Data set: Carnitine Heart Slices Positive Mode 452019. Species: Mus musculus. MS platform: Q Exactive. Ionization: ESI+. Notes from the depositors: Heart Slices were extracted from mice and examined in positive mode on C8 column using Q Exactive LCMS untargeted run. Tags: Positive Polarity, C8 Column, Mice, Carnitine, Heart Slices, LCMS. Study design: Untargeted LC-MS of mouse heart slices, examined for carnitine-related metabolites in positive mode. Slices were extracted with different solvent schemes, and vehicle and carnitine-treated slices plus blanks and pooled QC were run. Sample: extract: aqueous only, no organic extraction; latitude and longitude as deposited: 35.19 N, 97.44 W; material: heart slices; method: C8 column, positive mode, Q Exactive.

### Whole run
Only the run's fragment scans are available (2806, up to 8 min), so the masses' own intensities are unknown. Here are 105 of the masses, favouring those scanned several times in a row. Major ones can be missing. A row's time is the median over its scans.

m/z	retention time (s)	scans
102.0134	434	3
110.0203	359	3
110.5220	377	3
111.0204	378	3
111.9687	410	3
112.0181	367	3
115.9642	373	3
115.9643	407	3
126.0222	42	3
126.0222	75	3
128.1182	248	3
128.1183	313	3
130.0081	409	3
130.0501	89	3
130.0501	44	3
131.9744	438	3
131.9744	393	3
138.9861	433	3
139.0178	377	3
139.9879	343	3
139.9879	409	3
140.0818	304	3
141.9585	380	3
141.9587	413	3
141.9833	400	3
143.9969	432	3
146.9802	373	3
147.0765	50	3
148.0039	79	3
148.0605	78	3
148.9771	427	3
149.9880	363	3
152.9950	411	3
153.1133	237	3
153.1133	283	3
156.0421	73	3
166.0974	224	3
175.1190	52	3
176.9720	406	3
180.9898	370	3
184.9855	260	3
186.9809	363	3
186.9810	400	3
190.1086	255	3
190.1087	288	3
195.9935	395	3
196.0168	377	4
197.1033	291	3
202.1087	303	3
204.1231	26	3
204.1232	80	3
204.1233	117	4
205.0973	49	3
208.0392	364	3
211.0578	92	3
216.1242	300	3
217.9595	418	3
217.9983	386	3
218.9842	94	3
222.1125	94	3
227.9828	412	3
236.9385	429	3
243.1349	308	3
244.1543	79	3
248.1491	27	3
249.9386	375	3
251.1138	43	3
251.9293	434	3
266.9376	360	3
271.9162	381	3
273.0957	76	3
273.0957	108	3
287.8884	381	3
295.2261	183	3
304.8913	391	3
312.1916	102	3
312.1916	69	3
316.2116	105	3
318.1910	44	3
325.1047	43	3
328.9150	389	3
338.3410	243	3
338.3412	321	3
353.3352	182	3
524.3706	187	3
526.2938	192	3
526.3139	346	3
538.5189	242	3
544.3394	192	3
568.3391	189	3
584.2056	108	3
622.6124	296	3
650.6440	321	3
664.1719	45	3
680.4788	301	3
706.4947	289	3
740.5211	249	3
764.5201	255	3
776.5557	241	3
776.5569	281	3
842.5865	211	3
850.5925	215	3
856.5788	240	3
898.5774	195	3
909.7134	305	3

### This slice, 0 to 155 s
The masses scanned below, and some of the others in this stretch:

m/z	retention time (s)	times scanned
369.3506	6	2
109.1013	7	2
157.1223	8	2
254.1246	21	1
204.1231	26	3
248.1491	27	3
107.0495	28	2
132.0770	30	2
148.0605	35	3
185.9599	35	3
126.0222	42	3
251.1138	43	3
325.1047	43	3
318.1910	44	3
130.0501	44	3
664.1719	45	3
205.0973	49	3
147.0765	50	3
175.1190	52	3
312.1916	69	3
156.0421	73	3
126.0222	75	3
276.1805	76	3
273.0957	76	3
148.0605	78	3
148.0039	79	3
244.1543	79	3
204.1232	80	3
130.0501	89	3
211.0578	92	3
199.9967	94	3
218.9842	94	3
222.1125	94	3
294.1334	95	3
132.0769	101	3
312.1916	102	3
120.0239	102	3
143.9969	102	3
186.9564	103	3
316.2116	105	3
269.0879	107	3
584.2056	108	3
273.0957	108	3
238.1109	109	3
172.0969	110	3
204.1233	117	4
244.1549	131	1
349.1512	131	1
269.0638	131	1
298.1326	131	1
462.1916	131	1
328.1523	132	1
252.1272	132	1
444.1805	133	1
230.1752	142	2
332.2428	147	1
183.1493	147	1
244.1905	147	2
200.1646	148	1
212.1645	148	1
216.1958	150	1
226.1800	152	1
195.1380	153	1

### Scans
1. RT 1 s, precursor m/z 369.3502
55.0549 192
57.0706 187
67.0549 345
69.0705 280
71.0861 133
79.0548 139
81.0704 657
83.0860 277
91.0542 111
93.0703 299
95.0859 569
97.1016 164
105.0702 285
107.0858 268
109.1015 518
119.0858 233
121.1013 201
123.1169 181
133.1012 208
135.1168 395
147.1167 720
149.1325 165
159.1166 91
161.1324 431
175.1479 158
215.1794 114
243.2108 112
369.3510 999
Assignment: The ion is C27H45+. Class: Steroids and steroid derivatives.
Peak formulas, by exact mass:
369.3510 C27H45+ (precursor)
243.2108 C18H27+
215.1794 C16H23+
175.1479 C13H19+
161.1324 C12H17+
159.1166 C12H15+
149.1325 C11H17+
147.1167 C11H15+
135.1168 C10H15+
133.1012 C10H13+
123.1169 C9H15+
121.1013 C9H13+
119.0858 C9H11+
109.1015 C8H13+
107.0858 C8H11+
105.0702 C8H9+
97.1016 C7H13+
95.0859 C7H11+
93.0703 C7H9+
91.0542 C7H7+
83.0860 C6H11+
81.0704 C6H9+
79.0548 C6H7+
71.0861 C5H11+
69.0705 C5H9+
67.0549 C5H7+
57.0706 C4H9+
55.0549 C4H7+

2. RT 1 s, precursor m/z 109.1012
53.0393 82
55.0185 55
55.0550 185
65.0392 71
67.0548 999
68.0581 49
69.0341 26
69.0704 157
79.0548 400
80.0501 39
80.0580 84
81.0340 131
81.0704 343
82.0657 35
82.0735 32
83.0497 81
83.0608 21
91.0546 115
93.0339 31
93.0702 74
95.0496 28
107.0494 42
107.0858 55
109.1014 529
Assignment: The ion is C8H13+.
Peak formulas, by exact mass:
109.1014 C8H13+ (precursor)
93.0702 C7H9+ (loss of CH4)
81.0704 C6H9+ (loss of C2H4)
79.0548 C6H7+ (loss of C2H6)
69.0704 C5H9+ (loss of C3H4)
67.0548 C5H7+ (loss of C3H6)
65.0392 C5H5+ (loss of C3H8)
55.0550 C4H7+ (loss of C4H6)
53.0393 C4H5+ (loss of C4H8)

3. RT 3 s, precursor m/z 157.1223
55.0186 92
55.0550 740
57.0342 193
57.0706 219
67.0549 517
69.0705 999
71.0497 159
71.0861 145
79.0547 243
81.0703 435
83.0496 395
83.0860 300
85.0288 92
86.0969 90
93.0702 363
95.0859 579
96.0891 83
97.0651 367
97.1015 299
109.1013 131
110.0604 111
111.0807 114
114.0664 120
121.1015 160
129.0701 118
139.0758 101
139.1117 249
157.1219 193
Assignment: Likely formula C9H16O2 ([M+H]+, ion C9H17O2+).
Peak formulas, by exact mass:
157.1219 C9H17O2+ (precursor)
139.1117 C9H15O+ (loss of H2O)
121.1015 C9H13+ (loss of 2 H2O)
111.0807 C7H11O+ (loss of C2H6O)
109.1013 C8H13+ (loss of CH4O2)
97.1015 C7H13+ (loss of C2H4O2)
97.0651 C6H9O+ (loss of C3H8O)
95.0859 C7H11+ (loss of C2H6O2)
93.0702 C7H9+
85.0288 C4H5O2+ (loss of C5H12)
83.0860 C6H11+ (loss of C3H6O2)
83.0496 C5H7O+ (loss of C4H10O)
81.0703 C6H9+ (loss of C3H8O2)
79.0547 C6H7+
71.0861 C5H11+ (loss of C4H6O2)
71.0497 C4H7O+ (loss of C5H10O)
69.0705 C5H9+ (loss of C4H8O2)
67.0549 C5H7+ (loss of C4H10O2)
57.0706 C4H9+
57.0342 C3H5O+
55.0550 C4H7+
55.0186 C3H3O+
Ranked candidates for C9H16O2 [M+H]+:
0.27 4-Hydroxynonenal, CCCCCC(O)C=CC=O
0.05 Delta-nonalactone, CCCCC1CCCC(=O)O1
0.68 other

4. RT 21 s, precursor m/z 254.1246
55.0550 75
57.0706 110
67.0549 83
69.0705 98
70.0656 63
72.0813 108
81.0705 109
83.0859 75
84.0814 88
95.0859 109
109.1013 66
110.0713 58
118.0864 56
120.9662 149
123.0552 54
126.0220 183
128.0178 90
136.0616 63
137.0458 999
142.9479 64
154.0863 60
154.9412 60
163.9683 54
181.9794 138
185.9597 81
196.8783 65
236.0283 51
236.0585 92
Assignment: Candidate ion formulas, none certain: C10H16N5O3+, score 0.50. Top candidate: [M+H]+ of C10H15N5O3. Under C10H16N5O3+: assigned ions: 154.0863 C8H12NO2+, 137.0458 C5H5N4O+, 136.0616 C5H6N5+, 123.0552 C6H7N2O+, 118.0864 C5H12NO2+, 110.0713 C5H8N3+, 95.0859 C7H11+, 84.0814 C5H10N+, 83.0859 C6H11+, 81.0705 C6H9+, 72.0813 C4H10N+, 70.0656 C4H8N+, 69.0705 C5H9+, 67.0549 C5H7+, 57.0706 C4H9+, 55.0550 C4H7+. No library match.

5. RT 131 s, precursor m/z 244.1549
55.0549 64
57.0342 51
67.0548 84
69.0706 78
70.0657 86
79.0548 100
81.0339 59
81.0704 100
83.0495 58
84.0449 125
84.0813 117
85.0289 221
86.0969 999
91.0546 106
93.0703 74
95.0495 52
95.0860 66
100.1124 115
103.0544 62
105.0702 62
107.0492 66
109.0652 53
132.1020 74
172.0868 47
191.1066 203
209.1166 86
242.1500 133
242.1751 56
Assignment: Fragments with one fitting formula: 109.0652 C7H9O+, 100.1124 C6H14N+, 95.0860 C7H11+, 95.0495 C6H7O+, 93.0703 C7H9+, 86.0969 C5H12N+, 85.0289 C4H5O2+, 84.0813 C5H10N+, 84.0449 C4H6NO+, 83.0495 C5H7O+, 81.0704 C6H9+, 81.0339 C5H5O+, 79.0548 C6H7+, 70.0657 C4H8N+, 69.0706 C5H9+, 67.0548 C5H7+, 57.0342 C3H5O+, 55.0549 C4H7+. Candidate ion formulas, none certain: C12H22NO4+, score 0.37. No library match.

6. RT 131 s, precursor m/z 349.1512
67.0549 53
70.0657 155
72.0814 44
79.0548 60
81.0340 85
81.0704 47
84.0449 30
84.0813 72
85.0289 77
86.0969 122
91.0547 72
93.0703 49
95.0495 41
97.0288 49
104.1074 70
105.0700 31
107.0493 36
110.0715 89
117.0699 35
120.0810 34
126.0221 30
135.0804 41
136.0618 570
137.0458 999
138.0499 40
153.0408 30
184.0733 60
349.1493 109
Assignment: Fragments with one fitting formula: 110.0715 C5H8N3+, 104.1074 C5H14NO+, 91.0547 C7H7+, 86.0969 C5H12N+, 85.0289 C4H5O2+, 84.0813 C5H10N+, 81.0340 C5H5O+, 79.0548 C6H7+, 70.0657 C4H8N+, 67.0549 C5H7+. No confident formula. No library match.

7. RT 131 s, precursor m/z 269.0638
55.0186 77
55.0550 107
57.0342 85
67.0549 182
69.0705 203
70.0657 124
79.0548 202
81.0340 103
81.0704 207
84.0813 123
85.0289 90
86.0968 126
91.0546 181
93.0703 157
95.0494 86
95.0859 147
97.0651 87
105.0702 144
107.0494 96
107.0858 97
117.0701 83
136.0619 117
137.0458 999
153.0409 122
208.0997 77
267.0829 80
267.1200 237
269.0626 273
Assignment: Fragments with one fitting formula: 117.0701 C9H9+, 107.0494 C7H7O+, 105.0702 C8H9+, 97.0651 C6H9O+, 95.0494 C6H7O+, 91.0546 C7H7+, 85.0289 C4H5O2+, 81.0704 C6H9+, 81.0340 C5H5O+, 79.0548 C6H7+, 69.0705 C5H9+, 67.0549 C5H7+, 57.0342 C3H5O+, 55.0550 C4H7+, 55.0186 C3H3O+. No confident formula. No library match.

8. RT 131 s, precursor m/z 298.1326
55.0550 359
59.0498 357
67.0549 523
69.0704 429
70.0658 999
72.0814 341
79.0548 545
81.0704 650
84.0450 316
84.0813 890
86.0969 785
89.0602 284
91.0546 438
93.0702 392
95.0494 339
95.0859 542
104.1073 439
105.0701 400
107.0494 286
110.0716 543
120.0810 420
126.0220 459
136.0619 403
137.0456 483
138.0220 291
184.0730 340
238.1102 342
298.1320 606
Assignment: Fragments with one fitting formula: 120.0810 C8H10N+, 110.0716 C5H8N3+, 107.0494 C7H7O+, 105.0701 C8H9+, 104.1073 C5H14NO+, 95.0859 C7H11+, 95.0494 C6H7O+, 93.0702 C7H9+, 91.0546 C7H7+, 89.0602 C4H9O2+, 86.0969 C5H12N+, 84.0813 C5H10N+, 84.0450 C4H6NO+, 81.0704 C6H9+, 79.0548 C6H7+, 72.0814 C4H10N+, 70.0658 C4H8N+, 69.0704 C5H9+, 67.0549 C5H7+, 59.0498 C3H7O+, 55.0550 C4H7+. Candidate ion formulas, none certain: C12H20N5O2S+, score 0.40. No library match.

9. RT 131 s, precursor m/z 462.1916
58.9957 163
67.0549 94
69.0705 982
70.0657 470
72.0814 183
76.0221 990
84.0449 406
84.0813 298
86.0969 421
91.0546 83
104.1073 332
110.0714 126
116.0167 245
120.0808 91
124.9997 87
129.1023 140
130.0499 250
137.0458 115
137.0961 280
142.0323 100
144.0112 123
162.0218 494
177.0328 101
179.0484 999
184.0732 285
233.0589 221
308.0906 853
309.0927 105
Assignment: Fragments with one fitting formula: 130.0499 C5H8NO3+, 120.0808 C8H10N+, 110.0714 C5H8N3+, 104.1073 C5H14NO+, 91.0546 C7H7+, 86.0969 C5H12N+, 84.0813 C5H10N+, 84.0449 C4H6NO+, 72.0814 C4H10N+, 70.0657 C4H8N+, 69.0705 C5H9+, 67.0549 C5H7+. Candidate ion formulas, none certain: C19H32N3O8S+, score 0.10. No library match. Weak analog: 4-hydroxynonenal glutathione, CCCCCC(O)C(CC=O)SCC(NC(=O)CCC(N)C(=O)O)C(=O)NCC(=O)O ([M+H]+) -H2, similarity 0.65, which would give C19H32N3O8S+.

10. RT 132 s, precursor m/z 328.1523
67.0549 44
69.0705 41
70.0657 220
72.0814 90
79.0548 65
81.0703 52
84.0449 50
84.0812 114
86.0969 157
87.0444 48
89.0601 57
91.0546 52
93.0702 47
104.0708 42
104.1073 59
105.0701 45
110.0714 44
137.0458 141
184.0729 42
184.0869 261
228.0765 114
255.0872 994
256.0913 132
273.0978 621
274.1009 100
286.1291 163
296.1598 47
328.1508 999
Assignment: Fragments with one fitting formula: 104.1073 C5H14NO+, 91.0546 C7H7+, 89.0601 C4H9O2+, 86.0969 C5H12N+, 84.0812 C5H10N+, 84.0449 C4H6NO+, 81.0703 C6H9+, 79.0548 C6H7+, 72.0814 C4H10N+, 70.0657 C4H8N+. No confident formula. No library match.

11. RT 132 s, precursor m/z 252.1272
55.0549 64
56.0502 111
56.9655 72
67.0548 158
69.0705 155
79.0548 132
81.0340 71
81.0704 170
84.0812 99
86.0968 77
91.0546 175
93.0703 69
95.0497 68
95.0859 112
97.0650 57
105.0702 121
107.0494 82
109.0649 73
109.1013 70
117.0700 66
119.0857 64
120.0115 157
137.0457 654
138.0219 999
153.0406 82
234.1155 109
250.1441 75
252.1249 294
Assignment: Fragments with one fitting formula: 119.0857 C9H11+, 117.0700 C9H9+, 109.1013 C8H13+, 105.0702 C8H9+, 95.0859 C7H11+, 93.0703 C7H9+, 91.0546 C7H7+, 86.0968 C5H12N+, 84.0812 C5H10N+, 81.0704 C6H9+, 79.0548 C6H7+, 69.0705 C5H9+, 67.0548 C5H7+, 56.0502 C3H6N+, 55.0549 C4H7+. No confident formula. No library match.

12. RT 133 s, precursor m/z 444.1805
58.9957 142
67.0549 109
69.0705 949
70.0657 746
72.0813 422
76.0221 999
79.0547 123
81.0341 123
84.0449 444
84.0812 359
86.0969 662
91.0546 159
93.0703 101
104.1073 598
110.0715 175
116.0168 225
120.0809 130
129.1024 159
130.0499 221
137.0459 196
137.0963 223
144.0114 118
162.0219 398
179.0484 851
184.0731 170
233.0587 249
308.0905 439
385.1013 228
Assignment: Likely formula C19H29N3O7S ([M+H]+, ion C19H30N3O7S+).
Peak formulas, by exact mass:
179.0484 C5H11N2O3S+
162.0219 C5H8NO3S+
144.0114 C5H6NO2S+
137.0963 C9H13O+
130.0499 C5H8NO3+
129.1024 C6H13N2O+
120.0809 C8H10N+
116.0168 C4H6NOS+
110.0715 C5H8N3+
104.1073 C5H14NO+
93.0703 C7H9+
91.0546 C7H7+
86.0969 C5H12N+
84.0812 C5H10N+
84.0449 C4H6NO+
81.0341 C5H5O+
79.0547 C6H7+
76.0221 C2H6NS+
72.0813 C4H10N+
70.0657 C4H8N+
69.0705 C5H9+
67.0549 C5H7+
58.9957 C2H3S+
Ranked candidates for C19H29N3O7S [M+H]+:
0.20 CCCCC=CC=CC(=O)NC(CCC(=O)NC(CS)C(=O)NCC(=O)O)C(=O)O (in silico)
0.80 other

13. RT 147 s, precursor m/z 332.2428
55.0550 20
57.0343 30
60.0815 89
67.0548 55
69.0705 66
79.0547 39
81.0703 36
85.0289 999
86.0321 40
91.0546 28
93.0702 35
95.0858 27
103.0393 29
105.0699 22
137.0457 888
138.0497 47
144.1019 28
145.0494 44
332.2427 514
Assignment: acylcarnitine; CAR 10:0;O; C17H33NO5; [M+H]+. The places of the oxygens and of any double bond are not determined.
Peak formulas, by exact mass:
332.2427 C17H34NO5+ (precursor)
145.0494 C6H9O4+
137.0457 C4H9O5+
85.0289 C4H5O2+
69.0705 C5H9+
67.0548 C5H7+
60.0815 C3H10N+

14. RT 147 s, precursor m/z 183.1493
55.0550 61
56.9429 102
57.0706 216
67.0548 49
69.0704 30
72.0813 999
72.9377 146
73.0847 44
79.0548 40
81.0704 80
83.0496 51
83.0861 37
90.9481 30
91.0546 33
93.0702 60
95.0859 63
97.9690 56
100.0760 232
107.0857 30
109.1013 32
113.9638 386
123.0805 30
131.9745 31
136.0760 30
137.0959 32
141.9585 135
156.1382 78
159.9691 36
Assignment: The ion is C10H19N2O+.
Peak formulas, by exact mass:
156.1382 C9H18NO+ (loss of HCN)
100.0760 C5H10NO+ (loss of C5H9N)
95.0859 C7H11+ (loss of C3H8N2O)
93.0702 C7H9+ (loss of C3H10N2O)
83.0496 C5H7O+
81.0704 C6H9+
72.0813 C4H10N+
67.0548 C5H7+
57.0706 C4H9+
55.0550 C4H7+

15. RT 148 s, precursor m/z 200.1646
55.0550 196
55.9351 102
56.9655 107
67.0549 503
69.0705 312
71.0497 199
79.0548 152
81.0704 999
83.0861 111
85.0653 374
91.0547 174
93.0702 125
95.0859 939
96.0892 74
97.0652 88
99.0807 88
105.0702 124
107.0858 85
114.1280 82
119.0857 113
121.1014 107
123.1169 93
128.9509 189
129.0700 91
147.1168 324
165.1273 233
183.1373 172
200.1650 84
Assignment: The ion is C11H22NO2+.
Peak formulas, by exact mass:
200.1650 C11H22NO2+ (precursor)
165.1273 C11H17O+ (loss of H2O + NH3)
147.1168 C11H15+ (loss of 2 H2O + NH3)
123.1169 C9H15+ (loss of C2H7NO2)
121.1014 C9H13+
119.0857 C9H11+
107.0858 C8H11+
105.0702 C8H9+
99.0807 C6H11O+
97.0652 C6H9O+
95.0859 C7H11+
93.0702 C7H9+
91.0547 C7H7+
85.0653 C5H9O+
83.0861 C6H11+
81.0704 C6H9+
79.0548 C6H7+
71.0497 C4H7O+
69.0705 C5H9+
67.0549 C5H7+
55.0550 C4H7+

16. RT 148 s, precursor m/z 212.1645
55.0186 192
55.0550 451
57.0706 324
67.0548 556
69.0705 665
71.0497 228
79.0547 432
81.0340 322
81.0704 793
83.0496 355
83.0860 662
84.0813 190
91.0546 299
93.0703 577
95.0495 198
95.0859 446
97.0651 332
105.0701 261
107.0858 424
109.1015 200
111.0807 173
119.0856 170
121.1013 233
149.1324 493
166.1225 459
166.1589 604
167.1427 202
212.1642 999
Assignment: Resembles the [M+H-H2O]+ spectrum of Dodecanedioic acid (O=C(O)CCCCCCCCCCC(=O)O, m/z 213.1485); the precursor differs by +HN -O. That gives C12H22NO2+. The link is tentative.
Peak formulas, by exact mass:
212.1642 C12H22NO2+ (precursor)
167.1427 C11H19O+ (loss of CH3NO)
166.1589 C11H20N+ (loss of CH2O2)
149.1324 C11H17+ (loss of CH5NO2)
121.1013 C9H13+ (loss of C3H9NO2)
111.0807 C7H11O+
109.1015 C8H13+
107.0858 C8H11+
105.0701 C8H9+
97.0651 C6H9O+
95.0859 C7H11+
93.0703 C7H9+
91.0546 C7H7+
84.0813 C5H10N+
83.0860 C6H11+
83.0496 C5H7O+
81.0704 C6H9+
79.0547 C6H7+
71.0497 C4H7O+
69.0705 C5H9+
67.0548 C5H7+
57.0706 C4H9+
55.0550 C4H7+

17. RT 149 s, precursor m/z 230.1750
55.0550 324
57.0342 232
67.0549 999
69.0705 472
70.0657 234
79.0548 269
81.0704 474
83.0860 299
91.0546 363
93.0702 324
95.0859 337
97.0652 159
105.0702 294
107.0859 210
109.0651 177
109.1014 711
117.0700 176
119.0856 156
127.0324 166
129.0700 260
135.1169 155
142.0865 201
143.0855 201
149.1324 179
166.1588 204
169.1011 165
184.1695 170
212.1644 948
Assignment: The ion is C12H24NO3+.
Peak formulas, by exact mass:
212.1644 C12H22NO2+ (loss of H2O)
184.1695 C11H22NO+ (loss of CH2O2)
166.1588 C11H20N+ (loss of CH2O2 + H2O)
149.1324 C11H17+
142.0865 C7H12NO2+ (loss of C5H12O)
135.1169 C10H15+
119.0856 C9H11+
117.0700 C9H9+
109.1014 C8H13+
109.0651 C7H9O+
107.0859 C8H11+
105.0702 C8H9+
97.0652 C6H9O+
95.0859 C7H11+
93.0702 C7H9+
91.0546 C7H7+
83.0860 C6H11+
81.0704 C6H9+
79.0548 C6H7+
70.0657 C4H8N+
69.0705 C5H9+
67.0549 C5H7+
57.0342 C3H5O+
55.0550 C4H7+

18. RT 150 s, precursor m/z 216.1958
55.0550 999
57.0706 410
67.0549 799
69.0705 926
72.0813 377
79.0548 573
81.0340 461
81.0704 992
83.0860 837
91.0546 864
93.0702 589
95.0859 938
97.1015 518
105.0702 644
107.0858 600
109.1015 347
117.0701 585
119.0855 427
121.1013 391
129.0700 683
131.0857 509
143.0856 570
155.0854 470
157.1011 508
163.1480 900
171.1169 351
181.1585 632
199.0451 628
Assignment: The ion is C12H26NO2+.
Peak formulas, by exact mass:
181.1585 C12H21O+ (loss of H2O + NH3)
163.1480 C12H19+ (loss of 2 H2O + NH3)
121.1013 C9H13+
109.1015 C8H13+
107.0858 C8H11+
105.0702 C8H9+
97.1015 C7H13+
95.0859 C7H11+
93.0702 C7H9+
91.0546 C7H7+
83.0860 C6H11+
81.0704 C6H9+
81.0340 C5H5O+
79.0548 C6H7+
69.0705 C5H9+
67.0549 C5H7+
57.0706 C4H9+
55.0550 C4H7+

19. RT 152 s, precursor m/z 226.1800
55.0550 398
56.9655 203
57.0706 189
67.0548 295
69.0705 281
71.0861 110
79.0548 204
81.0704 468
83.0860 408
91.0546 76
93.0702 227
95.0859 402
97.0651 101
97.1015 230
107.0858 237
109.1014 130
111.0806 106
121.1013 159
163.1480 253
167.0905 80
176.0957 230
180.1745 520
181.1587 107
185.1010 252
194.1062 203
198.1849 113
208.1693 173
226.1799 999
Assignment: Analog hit: FA 13:1;O2 | [M+H-H2O]+ | delta -0.9840 | +HN -O. Ion formula C13H24NO2+. The link is tentative.
Peak formulas, by exact mass:
226.1799 C13H24NO2+ (precursor)
181.1587 C12H21O+ (loss of CH3NO)
180.1745 C12H22N+ (loss of CH2O2)
163.1480 C12H19+ (loss of CH5NO2)
121.1013 C9H13+
111.0806 C7H11O+
109.1014 C8H13+
107.0858 C8H11+
97.1015 C7H13+
97.0651 C6H9O+
95.0859 C7H11+
93.0702 C7H9+
83.0860 C6H11+
81.0704 C6H9+
79.0548 C6H7+
71.0861 C5H11+
69.0705 C5H9+
67.0548 C5H7+
57.0706 C4H9+
55.0550 C4H7+

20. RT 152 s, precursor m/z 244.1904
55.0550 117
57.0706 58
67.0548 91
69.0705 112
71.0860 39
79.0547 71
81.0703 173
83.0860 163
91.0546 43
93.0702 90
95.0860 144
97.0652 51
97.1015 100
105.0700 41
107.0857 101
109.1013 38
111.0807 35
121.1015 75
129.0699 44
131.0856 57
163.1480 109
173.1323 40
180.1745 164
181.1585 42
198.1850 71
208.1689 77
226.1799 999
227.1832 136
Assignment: Likely formula C13H25NO3 ([M+H]+, ion C13H26NO3+). Class: Fatty Acyls.
Peak formulas, by exact mass:
226.1799 C13H24NO2+ (loss of H2O)
198.1850 C12H24NO+ (loss of CH2O2)
181.1585 C12H21O+ (loss of CH5NO2)
180.1745 C12H22N+ (loss of CH2O2 + H2O)
163.1480 C12H19+
131.0856 C10H11+
129.0699 C10H9+
121.1015 C9H13+
107.0857 C8H11+
105.0700 C8H9+
97.1015 C7H13+
97.0652 C6H9O+
95.0860 C7H11+
93.0702 C7H9+
91.0546 C7H7+
83.0860 C6H11+
81.0703 C6H9+
79.0547 C6H7+
69.0705 C5H9+
67.0548 C5H7+
57.0706 C4H9+
55.0550 C4H7+
Ranked candidates for C13H25NO3 [M+H]+:
0.21 13-amino-13-oxotridecanoic acid, NC(=O)CCCCCCCCCCCC(=O)O (in silico)
0.79 other

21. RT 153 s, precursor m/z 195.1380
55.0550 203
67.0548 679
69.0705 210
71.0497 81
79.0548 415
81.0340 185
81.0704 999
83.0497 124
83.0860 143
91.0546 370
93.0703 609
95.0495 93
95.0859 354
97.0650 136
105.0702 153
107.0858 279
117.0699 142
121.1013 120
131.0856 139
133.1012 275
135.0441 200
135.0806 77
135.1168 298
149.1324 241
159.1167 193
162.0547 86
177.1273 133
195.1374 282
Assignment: The ion is C12H19O2+.
Peak formulas, by exact mass:
195.1374 C12H19O2+ (precursor)
177.1273 C12H17O+ (loss of H2O)
159.1167 C12H15+ (loss of 2 H2O)
149.1324 C11H17+ (loss of CH2O2)
135.1168 C10H15+ (loss of C2H4O2)
135.0806 C9H11O+ (loss of C3H8O)
133.1012 C10H13+ (loss of C2H6O2)
131.0856 C10H11+
121.1013 C9H13+ (loss of C3H6O2)
117.0699 C9H9+
107.0858 C8H11+ (loss of C4H8O2)
105.0702 C8H9+ (loss of C4H10O2)
97.0650 C6H9O+ (loss of C6H10O)
95.0859 C7H11+
95.0495 C6H7O+
93.0703 C7H9+
91.0546 C7H7+
83.0860 C6H11+
83.0497 C5H7O+
81.0704 C6H9+
81.0340 C5H5O+
79.0548 C6H7+
71.0497 C4H7O+
69.0705 C5H9+
67.0548 C5H7+
55.0550 C4H7+

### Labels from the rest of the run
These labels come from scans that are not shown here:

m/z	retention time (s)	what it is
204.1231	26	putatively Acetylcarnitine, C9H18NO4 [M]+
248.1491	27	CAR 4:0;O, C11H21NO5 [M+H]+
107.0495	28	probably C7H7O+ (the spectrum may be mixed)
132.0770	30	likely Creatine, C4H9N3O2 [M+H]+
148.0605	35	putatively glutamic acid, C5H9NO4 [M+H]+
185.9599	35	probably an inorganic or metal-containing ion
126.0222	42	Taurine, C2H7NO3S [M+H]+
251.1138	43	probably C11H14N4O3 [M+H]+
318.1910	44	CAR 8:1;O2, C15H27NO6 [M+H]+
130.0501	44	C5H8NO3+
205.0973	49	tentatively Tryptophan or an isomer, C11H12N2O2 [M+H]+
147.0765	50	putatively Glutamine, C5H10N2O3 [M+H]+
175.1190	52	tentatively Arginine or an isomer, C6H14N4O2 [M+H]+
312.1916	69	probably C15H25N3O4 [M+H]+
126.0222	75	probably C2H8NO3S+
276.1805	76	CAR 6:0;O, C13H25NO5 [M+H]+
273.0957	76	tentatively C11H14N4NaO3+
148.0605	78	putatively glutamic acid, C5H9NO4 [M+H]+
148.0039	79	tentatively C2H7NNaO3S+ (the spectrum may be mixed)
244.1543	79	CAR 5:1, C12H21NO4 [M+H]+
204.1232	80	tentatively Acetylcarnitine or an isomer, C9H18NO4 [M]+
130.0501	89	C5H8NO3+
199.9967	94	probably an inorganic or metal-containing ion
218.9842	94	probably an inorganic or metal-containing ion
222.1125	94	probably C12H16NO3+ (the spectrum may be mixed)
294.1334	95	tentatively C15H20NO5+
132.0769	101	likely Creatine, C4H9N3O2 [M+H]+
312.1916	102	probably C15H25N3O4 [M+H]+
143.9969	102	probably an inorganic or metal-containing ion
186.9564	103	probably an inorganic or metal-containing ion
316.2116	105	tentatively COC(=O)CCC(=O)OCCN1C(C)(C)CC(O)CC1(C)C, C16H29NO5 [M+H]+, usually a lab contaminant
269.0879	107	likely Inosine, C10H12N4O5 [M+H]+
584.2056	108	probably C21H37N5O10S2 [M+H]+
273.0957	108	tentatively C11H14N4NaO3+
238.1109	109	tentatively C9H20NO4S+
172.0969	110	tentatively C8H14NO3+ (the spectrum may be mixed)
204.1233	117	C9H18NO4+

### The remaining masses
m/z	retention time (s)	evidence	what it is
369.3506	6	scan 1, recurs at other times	C27H45+ (perhaps background, or a peak's tail)
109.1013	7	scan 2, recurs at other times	C8H13+ (perhaps background, or a peak's tail)
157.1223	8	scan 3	probably C9H16O2 [M+H]+
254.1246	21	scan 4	unlabelled
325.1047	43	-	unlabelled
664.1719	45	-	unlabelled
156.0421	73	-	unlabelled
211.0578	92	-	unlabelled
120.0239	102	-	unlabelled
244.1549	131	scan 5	unlabelled
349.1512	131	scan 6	unlabelled
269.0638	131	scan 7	unlabelled
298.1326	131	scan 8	unlabelled
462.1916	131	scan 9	unlabelled
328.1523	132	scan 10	unlabelled
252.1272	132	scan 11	unlabelled
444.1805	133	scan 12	probably C19H29N3O7S [M+H]+
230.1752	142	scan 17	C12H24NO3+
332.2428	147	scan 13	CAR 10:0;O, C17H33NO5 [M+H]+
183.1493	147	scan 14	C10H19N2O+
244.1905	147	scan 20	probably C13H25NO3 [M+H]+
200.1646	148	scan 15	C11H22NO2+
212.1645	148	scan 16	C12H22NO2+
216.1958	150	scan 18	C12H26NO2+
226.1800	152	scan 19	C13H24NO2+
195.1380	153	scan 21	C12H19O2+